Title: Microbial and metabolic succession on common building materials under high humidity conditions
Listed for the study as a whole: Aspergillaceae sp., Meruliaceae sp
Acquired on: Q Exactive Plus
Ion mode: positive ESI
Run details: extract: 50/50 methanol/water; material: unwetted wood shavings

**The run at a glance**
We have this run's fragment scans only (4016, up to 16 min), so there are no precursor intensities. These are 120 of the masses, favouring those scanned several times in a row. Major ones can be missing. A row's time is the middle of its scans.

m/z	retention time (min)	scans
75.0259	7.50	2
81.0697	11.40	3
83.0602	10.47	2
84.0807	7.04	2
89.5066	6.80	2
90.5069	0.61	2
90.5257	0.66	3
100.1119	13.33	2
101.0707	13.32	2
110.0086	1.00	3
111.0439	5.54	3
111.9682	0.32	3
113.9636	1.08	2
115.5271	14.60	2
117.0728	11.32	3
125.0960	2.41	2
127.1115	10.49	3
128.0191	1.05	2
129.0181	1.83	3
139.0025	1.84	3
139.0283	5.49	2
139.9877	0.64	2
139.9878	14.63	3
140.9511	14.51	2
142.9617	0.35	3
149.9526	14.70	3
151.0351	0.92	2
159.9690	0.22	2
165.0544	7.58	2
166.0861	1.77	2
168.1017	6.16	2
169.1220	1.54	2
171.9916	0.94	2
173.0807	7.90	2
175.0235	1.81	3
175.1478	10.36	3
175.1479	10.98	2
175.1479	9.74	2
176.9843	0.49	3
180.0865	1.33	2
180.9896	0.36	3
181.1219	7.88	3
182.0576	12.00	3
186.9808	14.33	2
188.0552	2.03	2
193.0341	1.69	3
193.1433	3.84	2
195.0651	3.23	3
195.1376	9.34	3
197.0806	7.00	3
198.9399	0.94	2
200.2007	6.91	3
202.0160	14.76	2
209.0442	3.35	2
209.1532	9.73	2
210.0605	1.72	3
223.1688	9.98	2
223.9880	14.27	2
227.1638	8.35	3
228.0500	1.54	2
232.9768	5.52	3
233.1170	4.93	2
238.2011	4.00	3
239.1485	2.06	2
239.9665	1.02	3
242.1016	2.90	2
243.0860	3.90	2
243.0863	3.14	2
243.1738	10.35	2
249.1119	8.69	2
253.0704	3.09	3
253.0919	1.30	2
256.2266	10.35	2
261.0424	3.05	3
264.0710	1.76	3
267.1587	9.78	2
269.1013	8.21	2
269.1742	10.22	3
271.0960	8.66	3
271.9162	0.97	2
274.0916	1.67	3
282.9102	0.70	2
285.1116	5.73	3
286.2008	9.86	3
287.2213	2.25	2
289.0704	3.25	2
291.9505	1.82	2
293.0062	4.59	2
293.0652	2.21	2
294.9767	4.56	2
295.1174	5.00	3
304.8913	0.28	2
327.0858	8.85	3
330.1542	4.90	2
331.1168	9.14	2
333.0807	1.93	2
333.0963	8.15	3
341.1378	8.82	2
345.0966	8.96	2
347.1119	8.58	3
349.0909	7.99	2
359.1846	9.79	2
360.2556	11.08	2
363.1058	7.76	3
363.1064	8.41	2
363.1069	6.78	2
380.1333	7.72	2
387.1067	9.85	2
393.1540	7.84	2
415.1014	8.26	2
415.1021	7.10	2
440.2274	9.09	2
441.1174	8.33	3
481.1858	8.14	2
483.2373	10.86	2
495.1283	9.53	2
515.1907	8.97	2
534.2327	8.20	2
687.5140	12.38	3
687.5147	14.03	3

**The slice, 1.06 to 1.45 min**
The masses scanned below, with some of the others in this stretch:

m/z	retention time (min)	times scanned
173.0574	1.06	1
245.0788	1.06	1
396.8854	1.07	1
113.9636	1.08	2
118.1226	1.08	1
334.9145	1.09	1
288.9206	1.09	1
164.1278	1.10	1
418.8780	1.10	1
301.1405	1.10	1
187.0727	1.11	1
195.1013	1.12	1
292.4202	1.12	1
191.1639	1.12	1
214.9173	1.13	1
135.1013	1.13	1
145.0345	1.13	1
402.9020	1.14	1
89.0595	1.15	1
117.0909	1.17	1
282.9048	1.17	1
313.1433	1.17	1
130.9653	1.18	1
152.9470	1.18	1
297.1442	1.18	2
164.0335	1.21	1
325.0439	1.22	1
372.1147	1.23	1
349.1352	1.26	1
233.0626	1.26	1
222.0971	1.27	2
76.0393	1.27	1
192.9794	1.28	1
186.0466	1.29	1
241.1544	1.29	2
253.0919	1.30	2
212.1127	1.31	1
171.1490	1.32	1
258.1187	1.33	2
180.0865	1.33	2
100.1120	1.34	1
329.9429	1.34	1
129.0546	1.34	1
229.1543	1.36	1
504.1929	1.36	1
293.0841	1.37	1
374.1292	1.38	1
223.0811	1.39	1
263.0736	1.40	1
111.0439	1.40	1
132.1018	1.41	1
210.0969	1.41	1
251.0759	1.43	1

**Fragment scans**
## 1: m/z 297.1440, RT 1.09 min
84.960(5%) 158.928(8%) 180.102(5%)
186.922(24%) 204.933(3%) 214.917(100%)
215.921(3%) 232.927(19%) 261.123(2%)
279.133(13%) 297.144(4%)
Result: Best ion formula, uncertain: C14H21N2O5+. This scan alone may not settle the call. Some main peaks are unassigned, so the spectrum may be mixed.

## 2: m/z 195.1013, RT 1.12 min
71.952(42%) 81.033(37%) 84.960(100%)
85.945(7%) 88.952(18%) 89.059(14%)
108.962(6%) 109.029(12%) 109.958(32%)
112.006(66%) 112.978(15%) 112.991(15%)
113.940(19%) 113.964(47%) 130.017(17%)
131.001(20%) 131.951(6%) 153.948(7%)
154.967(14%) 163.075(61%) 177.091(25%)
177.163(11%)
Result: Ion C11H15O3+, likely [M+H]+ of C11H14O3; structure open. Some main peaks are unassigned, so the spectrum may be mixed.

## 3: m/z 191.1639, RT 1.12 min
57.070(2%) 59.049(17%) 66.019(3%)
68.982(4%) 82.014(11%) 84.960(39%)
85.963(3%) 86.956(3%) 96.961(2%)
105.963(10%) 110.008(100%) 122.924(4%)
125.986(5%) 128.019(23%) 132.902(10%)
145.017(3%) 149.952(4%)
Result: Ion formula C10H23O3+; adduct and structure open. This scan alone may not settle the call. Some main peaks are unassigned, so the spectrum may be mixed.

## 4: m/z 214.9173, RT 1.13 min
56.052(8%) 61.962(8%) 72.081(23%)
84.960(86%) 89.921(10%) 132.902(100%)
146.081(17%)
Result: Likely inorganic or metal-containing ion. Confidence 0.65.

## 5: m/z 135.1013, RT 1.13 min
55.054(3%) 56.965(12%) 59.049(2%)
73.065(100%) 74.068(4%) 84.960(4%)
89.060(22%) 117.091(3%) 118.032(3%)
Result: Likely 2-(2-Ethoxyethoxy)ethanol, CCOCCOCCO (C6H14O3, [M+H]+). Confidence 0.80. Likely class: Organooxygen compounds.
Peak formulas, by exact mass: 89.060 C4H9O2+ (C2H6O lost); 73.065 C4H9O+ (C2H6O2 lost)
Chance of each structure for C6H14O3 [M+H]+: 2-(2-Ethoxyethoxy)ethanol, CCOCCOCCO (80%); something else (20%)

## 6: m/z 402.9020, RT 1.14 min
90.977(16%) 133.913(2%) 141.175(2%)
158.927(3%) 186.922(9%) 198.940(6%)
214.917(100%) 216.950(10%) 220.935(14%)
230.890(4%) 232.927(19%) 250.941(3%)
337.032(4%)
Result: Likely inorganic or metal-containing ion. Confidence 0.80.

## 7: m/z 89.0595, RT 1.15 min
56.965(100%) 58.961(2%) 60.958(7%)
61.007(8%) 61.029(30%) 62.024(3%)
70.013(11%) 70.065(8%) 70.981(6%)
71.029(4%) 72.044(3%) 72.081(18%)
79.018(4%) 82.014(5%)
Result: Best ion formula, uncertain: C4H9O2+. May be an in-source fragment. Some main peaks are unassigned, so the spectrum may be mixed.

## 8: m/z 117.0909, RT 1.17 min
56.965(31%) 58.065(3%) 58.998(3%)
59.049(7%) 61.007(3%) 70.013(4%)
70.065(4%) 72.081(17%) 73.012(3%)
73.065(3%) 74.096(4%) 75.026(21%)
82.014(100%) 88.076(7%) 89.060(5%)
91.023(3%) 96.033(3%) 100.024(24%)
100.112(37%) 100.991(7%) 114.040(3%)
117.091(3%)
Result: Best ion formula, uncertain: C6H13O2+. This scan alone may not settle the call. Some main peaks are unassigned, so the spectrum may be mixed.

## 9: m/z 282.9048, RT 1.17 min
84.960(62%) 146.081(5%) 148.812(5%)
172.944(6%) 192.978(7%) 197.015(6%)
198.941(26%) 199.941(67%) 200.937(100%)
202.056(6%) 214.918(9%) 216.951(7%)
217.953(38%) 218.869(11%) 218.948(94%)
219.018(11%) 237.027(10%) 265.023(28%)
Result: Likely inorganic or metal-containing ion. Confidence 0.80.

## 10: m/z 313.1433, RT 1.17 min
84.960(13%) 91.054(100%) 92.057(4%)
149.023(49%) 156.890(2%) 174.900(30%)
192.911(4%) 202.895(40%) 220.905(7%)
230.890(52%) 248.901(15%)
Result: [M+H]+ of C19H20O4: Benzyl butyl phthalate, CCCCOC(=O)c1ccccc1C(=O)OCc1ccccc1, or an isomer much like it. Some main peaks are unassigned, so the spectrum may be mixed.

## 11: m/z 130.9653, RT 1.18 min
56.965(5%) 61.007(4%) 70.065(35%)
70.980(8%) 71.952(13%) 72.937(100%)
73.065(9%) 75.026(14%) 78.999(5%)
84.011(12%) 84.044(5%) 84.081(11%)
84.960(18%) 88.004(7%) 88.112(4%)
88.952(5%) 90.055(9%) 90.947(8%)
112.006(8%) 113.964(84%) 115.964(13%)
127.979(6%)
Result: Losses from the precursor: CH2O2 to 84.960.

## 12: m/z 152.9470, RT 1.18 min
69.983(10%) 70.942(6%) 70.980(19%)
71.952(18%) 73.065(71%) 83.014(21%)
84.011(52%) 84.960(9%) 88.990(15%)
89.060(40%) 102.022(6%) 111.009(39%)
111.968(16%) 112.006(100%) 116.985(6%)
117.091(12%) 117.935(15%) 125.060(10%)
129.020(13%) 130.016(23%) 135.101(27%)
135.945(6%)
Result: No confident match or formula.

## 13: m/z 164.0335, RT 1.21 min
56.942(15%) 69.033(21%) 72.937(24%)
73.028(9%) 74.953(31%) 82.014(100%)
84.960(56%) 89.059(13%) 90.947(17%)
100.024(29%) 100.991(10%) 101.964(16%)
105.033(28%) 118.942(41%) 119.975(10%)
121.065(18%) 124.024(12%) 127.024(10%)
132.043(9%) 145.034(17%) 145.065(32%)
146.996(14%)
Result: By mass alone: 89.059 C4H9O2+, 73.028 C3H5O2+, 69.033 C4H5O+.

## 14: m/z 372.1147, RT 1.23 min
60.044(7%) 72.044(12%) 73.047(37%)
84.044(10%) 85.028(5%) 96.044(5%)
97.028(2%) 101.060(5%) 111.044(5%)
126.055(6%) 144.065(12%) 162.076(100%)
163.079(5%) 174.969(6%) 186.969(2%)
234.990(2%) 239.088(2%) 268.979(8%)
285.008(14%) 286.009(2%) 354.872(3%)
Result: By mass alone: 162.076 C6H12NO4+, 144.065 C6H10NO3+, 126.055 C6H8NO2+, 111.044 C6H7O2+, 85.028 C4H5O2+, 84.044 C4H6NO+, 72.044 C3H6NO+, 60.044 C2H6NO+.

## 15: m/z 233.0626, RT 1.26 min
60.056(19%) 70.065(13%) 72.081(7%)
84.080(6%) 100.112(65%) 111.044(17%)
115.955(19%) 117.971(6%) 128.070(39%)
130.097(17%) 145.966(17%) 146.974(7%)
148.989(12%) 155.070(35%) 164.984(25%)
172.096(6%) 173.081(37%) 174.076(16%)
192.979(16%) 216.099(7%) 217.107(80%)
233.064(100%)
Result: By mass alone: 128.070 C6H10NO2+, 70.065 C4H8N+.

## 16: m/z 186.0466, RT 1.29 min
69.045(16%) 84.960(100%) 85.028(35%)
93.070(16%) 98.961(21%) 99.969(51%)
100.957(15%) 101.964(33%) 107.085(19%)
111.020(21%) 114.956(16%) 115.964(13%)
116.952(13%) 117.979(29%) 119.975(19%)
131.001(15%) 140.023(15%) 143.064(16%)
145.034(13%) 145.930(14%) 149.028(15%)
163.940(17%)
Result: Unknown.

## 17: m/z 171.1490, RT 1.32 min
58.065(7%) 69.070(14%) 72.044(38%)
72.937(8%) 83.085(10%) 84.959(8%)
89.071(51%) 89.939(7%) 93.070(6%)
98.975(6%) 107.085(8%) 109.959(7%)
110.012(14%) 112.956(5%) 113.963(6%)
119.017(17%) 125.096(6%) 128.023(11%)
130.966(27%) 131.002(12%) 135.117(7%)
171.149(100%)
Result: [M+H]+ of C9H18N2O; a weak lead is 3-Cyclohexyl-1,1-dimethylurea, CN(C)C(=O)NC1CCCCC1 or something close to it. Confidence 0.52.
Peak formulas, by exact mass: 171.149 precursor; 125.096 C8H13O+ (CH6N2 lost); 107.085 C8H11+; 93.070 C7H9+; 89.071 C3H9N2O+ (C6H10 lost); 83.085 C6H11+ (C3H8N2O lost); 72.044 C3H6NO+ (C6H13N lost); 69.070 C5H9+ (C4H10N2O lost); 58.065 C3H8N+ (C6H11NO lost)
Chance of each structure for C9H18N2O [M+H]+: 3-Cyclohexyl-1,1-dimethylurea, CN(C)C(=O)NC1CCCCC1 (39%); something else (61%)

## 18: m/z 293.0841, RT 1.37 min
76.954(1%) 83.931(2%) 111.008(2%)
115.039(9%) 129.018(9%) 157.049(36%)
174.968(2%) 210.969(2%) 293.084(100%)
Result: Best ion formula, uncertain: C9H18NaO9+. Another ion of the same compound would help confirm this. Confidence 0.69.
Peak formulas, by exact mass: 293.084 precursor; 157.049 C7H9O4+; 129.018 C5H5O4+; 115.039 C5H7O3+; 111.008 C5H3O3+

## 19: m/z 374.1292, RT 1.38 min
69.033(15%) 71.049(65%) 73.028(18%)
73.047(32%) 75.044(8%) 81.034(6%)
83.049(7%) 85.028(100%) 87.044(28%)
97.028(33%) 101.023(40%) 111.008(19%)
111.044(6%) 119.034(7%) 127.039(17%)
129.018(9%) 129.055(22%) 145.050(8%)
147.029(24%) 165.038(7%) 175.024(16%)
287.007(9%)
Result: Ion C12H24NO12+, likely [M+NH4]+ of C12H20O12; structure open. This scan alone may not settle the call. Confidence 0.84.
Peak formulas, by exact mass: 175.024 C6H7O6+; 165.038 C5H9O6+; 147.029 C5H7O5+; 145.050 C6H9O4+; 129.055 C6H9O3+; 129.018 C5H5O4+; 127.039 C6H7O3+; 119.034 C4H7O4+; 111.044 C6H7O2+; 111.008 C5H3O3+; 101.023 C4H5O3+; 97.028 C5H5O2+; 87.044 C4H7O2+; 85.028 C4H5O2+; 83.049 C5H7O+; 81.034 C5H5O+; 75.044 C3H7O2+; 73.028 C3H5O2+; 71.049 C4H7O+; 69.033 C4H5O+

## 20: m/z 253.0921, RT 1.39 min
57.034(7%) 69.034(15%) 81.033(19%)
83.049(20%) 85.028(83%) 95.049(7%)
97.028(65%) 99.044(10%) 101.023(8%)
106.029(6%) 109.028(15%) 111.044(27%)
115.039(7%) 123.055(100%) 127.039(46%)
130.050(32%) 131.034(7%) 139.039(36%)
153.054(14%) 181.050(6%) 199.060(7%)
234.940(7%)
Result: Ion C9H17O8+, likely [M+H]+ of C9H16O8; structure open. Confidence 0.91.
Peak formulas, by exact mass: 199.060 C9H11O5+ (3 H2O lost); 181.050 C9H9O4+; 153.054 C8H9O3+; 139.039 C7H7O3+; 131.034 C5H7O4+ (C4H10O4 lost); 127.039 C6H7O3+; 115.039 C5H7O3+ (C4H10O5 lost); 111.044 C6H7O2+; 109.028 C6H5O2+; 101.023 C4H5O3+ (C5H12O5 lost); 99.044 C5H7O2+ (C4H10O6 lost); 97.028 C5H5O2+; 95.049 C6H7O+; 85.028 C4H5O2+ (C5H12O6 lost); 83.049 C5H7O+ (C4H10O7 lost); 81.033 C5H5O+; 69.034 C4H5O+ (C5H12O7 lost); 57.034 C3H5O+ (C6H12O7 lost)

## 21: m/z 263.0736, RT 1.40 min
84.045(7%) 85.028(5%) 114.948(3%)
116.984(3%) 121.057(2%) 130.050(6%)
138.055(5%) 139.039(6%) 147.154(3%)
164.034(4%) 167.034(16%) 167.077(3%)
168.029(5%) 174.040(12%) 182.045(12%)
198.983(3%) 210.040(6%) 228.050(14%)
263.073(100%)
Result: Best ion formula, uncertain: C8H16NaO8+. Another ion of the same compound would help confirm this.

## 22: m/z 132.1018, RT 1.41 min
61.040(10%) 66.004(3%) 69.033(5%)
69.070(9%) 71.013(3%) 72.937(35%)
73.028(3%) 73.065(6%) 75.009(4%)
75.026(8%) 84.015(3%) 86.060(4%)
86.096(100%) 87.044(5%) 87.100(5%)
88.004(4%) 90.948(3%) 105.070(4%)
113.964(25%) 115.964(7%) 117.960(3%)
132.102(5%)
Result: Ion C6H14NO2+, likely [M+H]+ of C6H13NO2; structure open. Confidence 0.97. Likely class: Carboxylic acids and derivatives.
Peak formulas, by exact mass: 132.102 precursor; 87.044 C4H7O2+ (C2H7N lost); 86.096 C5H12N+ (CH2O2 lost); 73.065 C4H9O+ (C2H5NO lost); 69.070 C5H9+ (CH5NO2 lost); 69.033 C4H5O+
Chance of each structure for C6H13NO2 [M+H]+: Leucine, CC(C)CC(N)C(=O)O (24%); Isoleucine, CCC(C)C(N)C(=O)O (11%); Norleucine, CCCCC(N)C(=O)O (3%); something else (62%)

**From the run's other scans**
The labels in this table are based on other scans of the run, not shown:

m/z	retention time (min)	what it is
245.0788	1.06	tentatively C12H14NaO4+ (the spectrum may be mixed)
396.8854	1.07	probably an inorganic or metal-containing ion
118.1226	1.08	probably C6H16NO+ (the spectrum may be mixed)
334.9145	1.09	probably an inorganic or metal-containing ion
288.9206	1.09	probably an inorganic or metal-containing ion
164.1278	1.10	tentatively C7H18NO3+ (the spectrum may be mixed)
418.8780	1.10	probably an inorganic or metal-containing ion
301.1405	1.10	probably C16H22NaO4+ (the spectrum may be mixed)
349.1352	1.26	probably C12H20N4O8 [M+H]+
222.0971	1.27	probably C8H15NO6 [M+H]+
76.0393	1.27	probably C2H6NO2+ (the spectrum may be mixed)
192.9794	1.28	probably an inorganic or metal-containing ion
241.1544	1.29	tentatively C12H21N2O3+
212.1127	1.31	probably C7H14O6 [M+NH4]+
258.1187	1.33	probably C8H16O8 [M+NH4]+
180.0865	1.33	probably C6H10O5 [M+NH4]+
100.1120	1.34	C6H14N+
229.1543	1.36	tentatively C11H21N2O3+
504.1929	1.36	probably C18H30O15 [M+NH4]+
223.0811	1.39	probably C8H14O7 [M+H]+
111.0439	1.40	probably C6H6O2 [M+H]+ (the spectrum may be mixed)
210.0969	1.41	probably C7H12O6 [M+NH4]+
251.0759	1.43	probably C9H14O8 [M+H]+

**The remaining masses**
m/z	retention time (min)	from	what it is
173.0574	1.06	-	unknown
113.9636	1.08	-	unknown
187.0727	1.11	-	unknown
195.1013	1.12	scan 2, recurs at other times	probably C11H14O3 [M+H]+ (the spectrum may be mixed) (perhaps background, or a peak's tail)
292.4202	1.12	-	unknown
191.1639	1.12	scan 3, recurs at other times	probably C10H23O3+ (the spectrum may be mixed) (perhaps background, or a peak's tail)
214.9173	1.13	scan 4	probably an inorganic or metal-containing ion
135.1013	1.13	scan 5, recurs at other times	likely 2-(2-Ethoxyethoxy)ethanol, C6H14O3 [M+H]+, usually a lab contaminant (perhaps background, or a peak's tail)
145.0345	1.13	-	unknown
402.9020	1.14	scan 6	probably an inorganic or metal-containing ion
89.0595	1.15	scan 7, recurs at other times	tentatively C4H9O2+ (the spectrum may be mixed) (perhaps background, or a peak's tail)
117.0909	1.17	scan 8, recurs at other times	tentatively C6H13O2+ (the spectrum may be mixed) (perhaps background, or a peak's tail)
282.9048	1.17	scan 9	probably an inorganic or metal-containing ion
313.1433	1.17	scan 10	likely Benzyl butyl phthalate or an isomer, C19H20O4 [M+H]+ (the spectrum may be mixed), usually a lab contaminant
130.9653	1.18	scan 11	unknown
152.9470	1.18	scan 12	unknown
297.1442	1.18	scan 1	tentatively C14H21N2O5+ (the spectrum may be mixed)
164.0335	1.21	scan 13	unknown
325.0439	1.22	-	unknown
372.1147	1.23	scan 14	unknown
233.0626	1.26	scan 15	unknown
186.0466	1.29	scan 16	unknown
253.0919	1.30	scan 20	probably C9H16O8 [M+H]+
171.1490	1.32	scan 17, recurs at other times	tentatively 3-Cyclohexyl-1,1-dimethylurea or an isomer, C9H18N2O [M+H]+ (perhaps background, or a peak's tail)
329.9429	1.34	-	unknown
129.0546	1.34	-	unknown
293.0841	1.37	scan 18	tentatively C9H18NaO9+
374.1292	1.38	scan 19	probably C12H20O12 [M+NH4]+
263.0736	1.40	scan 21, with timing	probably [M+Na]+ of the molecule that gives 258.1187 (C8H16O8)
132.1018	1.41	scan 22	probably C6H13NO2 [M+H]+

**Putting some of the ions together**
- At 1.33 min, 2 masses probably come from one molecule, C8H16O8: 258.1187 [M+NH4]+ and 263.0736 [M+Na]+.